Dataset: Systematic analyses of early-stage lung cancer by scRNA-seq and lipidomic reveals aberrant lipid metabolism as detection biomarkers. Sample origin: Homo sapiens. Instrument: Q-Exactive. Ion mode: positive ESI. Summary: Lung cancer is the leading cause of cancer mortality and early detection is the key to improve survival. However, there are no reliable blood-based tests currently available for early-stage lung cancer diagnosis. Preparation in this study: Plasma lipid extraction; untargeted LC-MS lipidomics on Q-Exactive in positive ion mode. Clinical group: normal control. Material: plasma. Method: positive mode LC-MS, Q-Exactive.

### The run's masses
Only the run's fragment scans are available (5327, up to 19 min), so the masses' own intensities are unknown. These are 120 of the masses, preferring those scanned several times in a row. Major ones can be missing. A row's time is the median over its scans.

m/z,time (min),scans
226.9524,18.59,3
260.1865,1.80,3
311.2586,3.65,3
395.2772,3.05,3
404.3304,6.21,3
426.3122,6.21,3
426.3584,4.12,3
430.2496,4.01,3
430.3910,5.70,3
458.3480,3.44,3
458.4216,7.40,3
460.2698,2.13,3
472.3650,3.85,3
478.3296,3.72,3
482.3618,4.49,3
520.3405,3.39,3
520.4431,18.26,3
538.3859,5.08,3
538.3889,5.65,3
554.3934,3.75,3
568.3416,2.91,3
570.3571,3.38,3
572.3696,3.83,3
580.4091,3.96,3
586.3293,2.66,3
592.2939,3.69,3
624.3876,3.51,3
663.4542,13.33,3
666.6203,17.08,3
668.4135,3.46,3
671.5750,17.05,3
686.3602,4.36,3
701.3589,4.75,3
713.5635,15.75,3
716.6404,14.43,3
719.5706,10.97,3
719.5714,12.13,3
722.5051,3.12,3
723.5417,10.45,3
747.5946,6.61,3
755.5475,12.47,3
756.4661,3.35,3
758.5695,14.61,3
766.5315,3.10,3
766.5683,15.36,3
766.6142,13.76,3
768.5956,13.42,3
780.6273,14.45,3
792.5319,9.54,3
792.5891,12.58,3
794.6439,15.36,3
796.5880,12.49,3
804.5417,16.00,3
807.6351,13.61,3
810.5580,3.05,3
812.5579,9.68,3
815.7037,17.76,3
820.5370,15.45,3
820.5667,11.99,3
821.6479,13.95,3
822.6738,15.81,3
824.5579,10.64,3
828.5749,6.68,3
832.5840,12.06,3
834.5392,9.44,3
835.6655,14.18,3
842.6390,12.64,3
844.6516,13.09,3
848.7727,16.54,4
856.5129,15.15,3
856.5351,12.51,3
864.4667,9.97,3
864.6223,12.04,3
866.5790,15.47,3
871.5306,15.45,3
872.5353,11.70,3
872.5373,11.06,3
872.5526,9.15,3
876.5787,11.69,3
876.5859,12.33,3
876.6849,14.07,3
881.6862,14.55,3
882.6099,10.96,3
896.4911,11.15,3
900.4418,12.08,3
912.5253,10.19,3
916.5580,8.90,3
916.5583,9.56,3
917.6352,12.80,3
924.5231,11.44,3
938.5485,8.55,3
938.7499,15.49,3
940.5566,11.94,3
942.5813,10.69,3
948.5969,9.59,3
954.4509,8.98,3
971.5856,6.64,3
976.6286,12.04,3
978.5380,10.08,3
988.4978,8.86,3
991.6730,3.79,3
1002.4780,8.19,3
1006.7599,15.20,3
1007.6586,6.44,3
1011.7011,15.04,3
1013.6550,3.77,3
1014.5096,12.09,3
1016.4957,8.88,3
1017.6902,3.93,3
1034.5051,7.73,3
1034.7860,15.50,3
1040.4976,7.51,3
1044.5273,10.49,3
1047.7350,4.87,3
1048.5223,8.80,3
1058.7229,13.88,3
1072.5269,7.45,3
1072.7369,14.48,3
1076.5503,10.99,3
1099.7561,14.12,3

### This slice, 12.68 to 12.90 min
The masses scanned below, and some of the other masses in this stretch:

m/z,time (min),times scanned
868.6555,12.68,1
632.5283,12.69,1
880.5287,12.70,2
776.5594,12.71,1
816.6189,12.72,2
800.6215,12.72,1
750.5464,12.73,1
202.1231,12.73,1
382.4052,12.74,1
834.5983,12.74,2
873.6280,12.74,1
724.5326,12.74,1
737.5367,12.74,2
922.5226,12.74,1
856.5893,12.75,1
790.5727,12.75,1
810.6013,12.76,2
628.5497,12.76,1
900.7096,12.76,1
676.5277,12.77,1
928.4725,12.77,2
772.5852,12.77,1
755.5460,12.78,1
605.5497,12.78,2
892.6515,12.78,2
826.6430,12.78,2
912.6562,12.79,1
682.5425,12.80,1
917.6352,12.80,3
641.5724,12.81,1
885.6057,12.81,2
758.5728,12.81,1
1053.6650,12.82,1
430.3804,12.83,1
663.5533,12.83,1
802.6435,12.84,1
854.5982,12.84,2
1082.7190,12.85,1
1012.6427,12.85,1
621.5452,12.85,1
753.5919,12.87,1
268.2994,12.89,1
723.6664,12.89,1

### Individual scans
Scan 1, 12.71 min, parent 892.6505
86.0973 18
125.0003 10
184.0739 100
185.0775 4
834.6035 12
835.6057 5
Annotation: Tentative composition C51H91NO9P+.
Peak formulas, by exact mass: 834.6035: C48H85NO8P+ loss of C3H6O; 125.0003: C2H6O4P+; 86.0973: C5H12N+

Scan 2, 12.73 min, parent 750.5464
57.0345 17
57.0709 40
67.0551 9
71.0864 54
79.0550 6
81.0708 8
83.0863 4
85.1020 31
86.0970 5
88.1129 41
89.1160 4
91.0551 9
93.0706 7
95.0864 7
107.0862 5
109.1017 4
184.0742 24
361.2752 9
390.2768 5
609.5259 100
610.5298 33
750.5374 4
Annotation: Tentative composition C43H77NO7P+. This scan alone may not settle the call. Confidence 0.83.
Peak formulas, by exact mass: 390.2768: C20H41NO4P+; 361.2752: C23H37O3+; 109.1017: C8H13+; 107.0862: C8H11+; 95.0864: C7H11+; 93.0706: C7H9+; 91.0551: C7H7+; 88.1129: C5H14N+; 86.0970: C5H12N+; 85.1020: C6H13+; 81.0708: C6H9+; 79.0550: C6H7+; 71.0864: C5H11+; 67.0551: C5H7+; 57.0709: C4H9+; 57.0345: C3H5O+

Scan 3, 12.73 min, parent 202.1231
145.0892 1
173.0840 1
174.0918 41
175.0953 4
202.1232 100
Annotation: [M+H]+ of C13H15NO; best candidate, uncertain: 6-ethoxy-2,4-dimethylquinoline, CCOc1ccc2nc(C)cc(C)c2c1. Confidence 0.67.
Ranked candidates for C13H15NO [M+H]+: 6-ethoxy-2,4-dimethylquinoline, CCOc1ccc2nc(C)cc(C)c2c1: 67%; other: 33%
Peak formulas, by exact mass: 202.1232: precursor; 174.0918: C11H12NO+ loss of C2H4

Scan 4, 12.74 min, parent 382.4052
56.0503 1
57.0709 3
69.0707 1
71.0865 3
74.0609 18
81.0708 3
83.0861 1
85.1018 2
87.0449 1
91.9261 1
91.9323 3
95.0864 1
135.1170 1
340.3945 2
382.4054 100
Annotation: [M+H]+ of C25H51NO; a weak lead is N-docosyl-N-methylacetamide, CCCCCCCCCCCCCCCCCCCCCCN(C)C(C)=O or something close to it. Confidence 0.68.
Peak formulas, by exact mass: 382.4054: precursor; 340.3945: C23H50N+ loss of C2H2O; 95.0864: C7H11+; 85.1018: C6H13+; 81.0708: C6H9+; 74.0609: C3H8NO+; 71.0865: C5H11+; 57.0709: C4H9+; 56.0503: C3H6N+

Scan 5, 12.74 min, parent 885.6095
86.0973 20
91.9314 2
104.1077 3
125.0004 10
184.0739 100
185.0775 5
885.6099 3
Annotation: Tentative composition C48H87NO11P+. What was isolated is the M+1 isotope of that ion. Confidence 0.57.

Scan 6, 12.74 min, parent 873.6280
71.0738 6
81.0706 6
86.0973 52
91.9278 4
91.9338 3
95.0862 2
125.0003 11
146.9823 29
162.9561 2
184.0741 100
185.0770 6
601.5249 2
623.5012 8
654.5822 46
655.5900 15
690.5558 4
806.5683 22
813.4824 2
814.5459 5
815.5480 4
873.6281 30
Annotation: By mass alone: 86.0973 C5H12N+, 81.0706 C6H9+.

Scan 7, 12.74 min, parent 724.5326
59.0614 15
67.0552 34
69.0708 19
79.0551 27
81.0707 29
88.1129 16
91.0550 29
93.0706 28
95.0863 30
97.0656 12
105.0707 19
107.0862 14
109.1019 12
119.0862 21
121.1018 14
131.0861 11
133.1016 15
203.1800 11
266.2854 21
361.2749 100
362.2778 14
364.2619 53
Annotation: Likely formula C41H74NO7P ([M+H]+, ion C41H75NO7P+). This scan alone may not settle the call. Confidence 0.88.
Peak formulas, by exact mass: 364.2619: C18H39NO4P+; 361.2749: C23H37O3+; 266.2854: C18H36N+; 203.1800: C15H23+; 133.1016: C10H13+; 131.0861: C10H11+; 121.1018: C9H13+; 119.0862: C9H11+; 109.1019: C8H13+; 107.0862: C8H11+; 105.0707: C8H9+; 97.0656: C6H9O+; 95.0863: C7H11+; 93.0706: C7H9+; 91.0550: C7H7+; 88.1129: C5H14N+; 81.0707: C6H9+; 79.0551: C6H7+; 69.0708: C5H9+; 67.0552: C5H7+

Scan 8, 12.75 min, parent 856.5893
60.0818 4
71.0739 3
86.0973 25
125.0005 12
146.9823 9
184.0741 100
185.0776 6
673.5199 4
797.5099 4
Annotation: Tentative composition C48H84NNaO8P+. This scan alone may not settle the call. Confidence 0.83.
Peak formulas, by exact mass: 797.5099: C45H75NaO8P+ loss of C3H9N; 146.9823: C2H5NaO4P+; 86.0973: C5H12N+

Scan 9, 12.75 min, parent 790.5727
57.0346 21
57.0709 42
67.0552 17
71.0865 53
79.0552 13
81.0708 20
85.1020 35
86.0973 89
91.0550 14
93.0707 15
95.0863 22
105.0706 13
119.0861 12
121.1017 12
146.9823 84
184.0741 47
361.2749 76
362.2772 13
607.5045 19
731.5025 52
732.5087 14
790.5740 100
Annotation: Tentatively the lipid PC O-36:4 (C44H82NO7P, [M+Na]+). Confidence 0.54.
Peak formulas, by exact mass: 790.5740: precursor; 731.5025: C41H73NaO7P+ loss of C3H9N; 146.9823: C2H5NaO4P+; 121.1017: C9H13+; 119.0861: C9H11+; 105.0706: C8H9+; 95.0863: C7H11+; 93.0707: C7H9+; 91.0550: C7H7+; 86.0973: C5H12N+; 85.1020: C6H13+; 81.0708: C6H9+; 79.0552: C6H7+; 71.0865: C5H11+; 67.0552: C5H7+; 57.0709: C4H9+; 57.0346: C3H5O+

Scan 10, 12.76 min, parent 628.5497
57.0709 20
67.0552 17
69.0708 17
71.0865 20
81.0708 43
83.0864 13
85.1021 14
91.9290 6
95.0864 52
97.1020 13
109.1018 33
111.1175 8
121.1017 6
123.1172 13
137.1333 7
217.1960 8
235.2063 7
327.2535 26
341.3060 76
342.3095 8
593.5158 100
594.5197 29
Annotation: Tentative composition C37H74NO6+.
Peak formulas, by exact mass: 593.5158: C37H69O5+ loss of H2O + NH3; 341.3060: C21H41O3+; 327.2535: C19H35O4+; 235.2063: C16H27O+; 217.1960: C16H25+; 137.1333: C10H17+; 123.1172: C9H15+; 121.1017: C9H13+; 111.1175: C8H15+; 109.1018: C8H13+; 97.1020: C7H13+; 95.0864: C7H11+; 85.1021: C6H13+; 83.0864: C6H11+; 81.0708: C6H9+; 71.0865: C5H11+; 69.0708: C5H9+; 67.0552: C5H7+; 57.0709: C4H9+

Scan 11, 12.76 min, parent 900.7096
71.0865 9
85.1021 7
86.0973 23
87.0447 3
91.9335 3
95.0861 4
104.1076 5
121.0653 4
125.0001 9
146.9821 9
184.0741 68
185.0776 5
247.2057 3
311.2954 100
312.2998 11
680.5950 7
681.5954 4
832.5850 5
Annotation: By mass alone: 104.1076 C5H14NO+, 86.0973 C5H12N+, 85.1021 C6H13+, 71.0865 C5H11+.

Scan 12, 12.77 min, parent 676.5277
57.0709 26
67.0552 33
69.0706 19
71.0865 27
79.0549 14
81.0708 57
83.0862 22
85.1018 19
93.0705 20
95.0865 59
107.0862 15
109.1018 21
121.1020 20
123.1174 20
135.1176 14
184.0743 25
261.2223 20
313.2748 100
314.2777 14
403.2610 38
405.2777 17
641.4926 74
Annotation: Precursor loses H2O + NH3 to 641.4926. Candidate ion formulas, none certain: C37H75NO7P+ 0.75. The first would be C37H74NO7P as [M+H]+. If C37H75NO7P+: peaks explained: 641.4926 C37H70O6P+, 405.2777 C21H42O5P+, 403.2610 C21H40O5P+, 313.2748 C19H37O3+, 261.2223 C18H29O+, 135.1176 C10H15+, 123.1174 C9H15+, 121.1020 C9H13+, 109.1018 C8H13+, 107.0862 C8H11+, 95.0865 C7H11+, 93.0705 C7H9+, 85.1018 C6H13+, 83.0862 C6H11+, 81.0708 C6H9+, 79.0549 C6H7+, 71.0865 C5H11+, 69.0706 C5H9+, 67.0552 C5H7+, 57.0709 C4H9+.

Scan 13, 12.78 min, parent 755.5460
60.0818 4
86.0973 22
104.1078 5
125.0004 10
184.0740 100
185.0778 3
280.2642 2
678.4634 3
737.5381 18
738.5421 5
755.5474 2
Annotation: Precursor loses H2O to 737.5381. By mass alone: 104.1078 C5H14NO+, 86.0973 C5H12N+.

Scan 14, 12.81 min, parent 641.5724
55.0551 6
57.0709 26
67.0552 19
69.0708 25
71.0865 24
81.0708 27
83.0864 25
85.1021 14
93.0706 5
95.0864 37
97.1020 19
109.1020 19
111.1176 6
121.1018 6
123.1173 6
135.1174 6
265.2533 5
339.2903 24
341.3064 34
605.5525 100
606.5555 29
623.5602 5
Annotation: Tentative composition C39H77O6+.
Peak formulas, by exact mass: 605.5525: C39H73O4+ loss of 2 H2O; 341.3064: C21H41O3+; 339.2903: C21H39O3+; 265.2533: C18H33O+; 135.1174: C10H15+; 123.1173: C9H15+; 121.1018: C9H13+; 111.1176: C8H15+; 109.1020: C8H13+; 97.1020: C7H13+; 95.0864: C7H11+; 93.0706: C7H9+; 85.1021: C6H13+; 83.0864: C6H11+; 81.0708: C6H9+; 71.0865: C5H11+; 69.0708: C5H9+; 67.0552: C5H7+; 57.0709: C4H9+; 55.0551: C4H7+

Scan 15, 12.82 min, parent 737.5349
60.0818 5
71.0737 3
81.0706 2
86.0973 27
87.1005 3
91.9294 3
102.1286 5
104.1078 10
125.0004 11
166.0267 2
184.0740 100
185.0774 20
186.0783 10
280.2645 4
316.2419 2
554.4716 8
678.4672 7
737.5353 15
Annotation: By mass alone: 104.1078 C5H14NO+, 86.0973 C5H12N+.

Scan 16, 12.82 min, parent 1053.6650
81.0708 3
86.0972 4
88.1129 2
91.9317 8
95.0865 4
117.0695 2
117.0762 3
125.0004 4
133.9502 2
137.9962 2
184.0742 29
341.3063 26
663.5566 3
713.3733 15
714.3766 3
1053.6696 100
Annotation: By mass alone: 95.0865 C7H11+, 88.1129 C5H14N+, 86.0972 C5H12N+, 81.0708 C6H9+.

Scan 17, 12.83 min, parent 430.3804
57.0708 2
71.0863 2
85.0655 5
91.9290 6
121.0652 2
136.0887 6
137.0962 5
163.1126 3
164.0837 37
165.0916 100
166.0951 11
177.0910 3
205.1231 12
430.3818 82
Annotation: Candidate ion formulas, none certain: C27H48N3O+ 0.64. The first would be C27H47N3O as [M+H]+. If C27H48N3O+: assigned product ions: 164.0837 C8H10N3O+, 137.0962 C9H13O+, 136.0887 C7H10N3+, 85.0655 C5H9O+. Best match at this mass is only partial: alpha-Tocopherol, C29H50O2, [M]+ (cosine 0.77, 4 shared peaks).

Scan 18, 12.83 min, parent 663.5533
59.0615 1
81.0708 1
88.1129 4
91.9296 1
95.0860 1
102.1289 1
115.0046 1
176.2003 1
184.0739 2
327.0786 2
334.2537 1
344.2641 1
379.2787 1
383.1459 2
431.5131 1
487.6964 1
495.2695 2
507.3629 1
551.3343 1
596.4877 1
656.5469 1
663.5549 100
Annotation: By mass alone: 102.1289 C6H16N+, 95.0860 C7H11+, 88.1129 C5H14N+, 81.0708 C6H9+, 59.0615 C2H7N2+.

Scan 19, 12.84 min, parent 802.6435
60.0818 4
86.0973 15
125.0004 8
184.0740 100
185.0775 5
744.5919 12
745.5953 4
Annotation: Tentatively the lipid SM 39:3;O3 (C44H85N2O7P, [M+NH4]+). Confidence 0.61.
Peak formulas, by exact mass: 744.5919: C42H83NO7P+ loss of C2H6N2; 125.0004: C2H6O4P+; 86.0973: C5H12N+

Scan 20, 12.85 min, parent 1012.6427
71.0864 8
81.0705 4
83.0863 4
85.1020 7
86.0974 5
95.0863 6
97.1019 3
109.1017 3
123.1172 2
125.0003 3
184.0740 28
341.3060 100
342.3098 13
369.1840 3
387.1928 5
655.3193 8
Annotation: By mass alone: 95.0863 C7H11+, 85.1020 C6H13+, 71.0864 C5H11+.

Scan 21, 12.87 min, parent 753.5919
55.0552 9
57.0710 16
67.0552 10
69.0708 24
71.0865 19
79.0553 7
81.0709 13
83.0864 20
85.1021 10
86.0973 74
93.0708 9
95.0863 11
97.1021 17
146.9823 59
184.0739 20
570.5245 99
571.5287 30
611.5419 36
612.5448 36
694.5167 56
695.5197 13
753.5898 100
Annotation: Probably SM 36:1;O2, C41H83N2O6P, as [M+Na]+. Confidence 0.90.
Peak formulas, by exact mass: 753.5898: precursor; 694.5167: C38H74NNaO6P+ loss of C3H9N; 146.9823: C2H5NaO4P+; 97.1021: C7H13+; 95.0863: C7H11+; 93.0708: C7H9+; 86.0973: C5H12N+; 85.1021: C6H13+; 83.0864: C6H11+; 81.0709: C6H9+; 79.0553: C6H7+; 71.0865: C5H11+; 69.0708: C5H9+; 67.0552: C5H7+; 57.0710: C4H9+; 55.0552: C4H7+

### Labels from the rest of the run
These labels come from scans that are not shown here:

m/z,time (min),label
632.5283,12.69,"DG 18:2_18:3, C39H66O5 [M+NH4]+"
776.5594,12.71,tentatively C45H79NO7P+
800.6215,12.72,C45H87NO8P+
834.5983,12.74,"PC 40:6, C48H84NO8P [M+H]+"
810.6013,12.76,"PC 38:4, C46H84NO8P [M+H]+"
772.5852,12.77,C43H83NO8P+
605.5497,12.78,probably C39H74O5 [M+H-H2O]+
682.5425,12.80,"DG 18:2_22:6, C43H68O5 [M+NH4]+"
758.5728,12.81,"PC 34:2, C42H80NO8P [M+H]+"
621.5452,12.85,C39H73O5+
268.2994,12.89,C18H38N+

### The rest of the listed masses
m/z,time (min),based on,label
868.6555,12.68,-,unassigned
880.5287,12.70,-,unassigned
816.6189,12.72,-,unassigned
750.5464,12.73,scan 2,tentatively C43H77NO7P+
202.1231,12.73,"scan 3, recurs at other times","tentatively 6-ethoxy-2,4-dimethylquinoline, C13H15NO [M+H]+ (perhaps background, or a peak's tail)"
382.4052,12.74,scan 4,"tentatively N-docosyl-N-methylacetamide or an isomer, C25H51NO [M+H]+"
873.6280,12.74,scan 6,unassigned
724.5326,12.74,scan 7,probably C41H74NO7P [M+H]+
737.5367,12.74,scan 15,unassigned
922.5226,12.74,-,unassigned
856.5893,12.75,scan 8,tentatively C48H84NNaO8P+
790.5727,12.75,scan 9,"tentatively PC O-36:4, C44H82NO7P [M+Na]+"
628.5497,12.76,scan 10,tentatively C37H74NO6+
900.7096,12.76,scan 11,unassigned
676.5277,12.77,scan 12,unassigned
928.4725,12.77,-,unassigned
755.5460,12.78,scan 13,unassigned
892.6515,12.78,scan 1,tentatively C51H91NO9P+
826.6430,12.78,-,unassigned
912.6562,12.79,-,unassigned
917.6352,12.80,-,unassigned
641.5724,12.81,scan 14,tentatively C39H77O6+
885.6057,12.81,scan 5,perhaps an isotope peak of C48H87NO11P+
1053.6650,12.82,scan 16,unassigned
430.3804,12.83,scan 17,unassigned
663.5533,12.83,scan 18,unassigned
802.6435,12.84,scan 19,"tentatively SM 39:3;O3, C44H85N2O7P [M+NH4]+"
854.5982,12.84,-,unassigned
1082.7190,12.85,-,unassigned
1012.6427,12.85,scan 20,unassigned
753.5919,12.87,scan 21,"likely SM 36:1;O2, C41H83N2O6P [M+Na]+"
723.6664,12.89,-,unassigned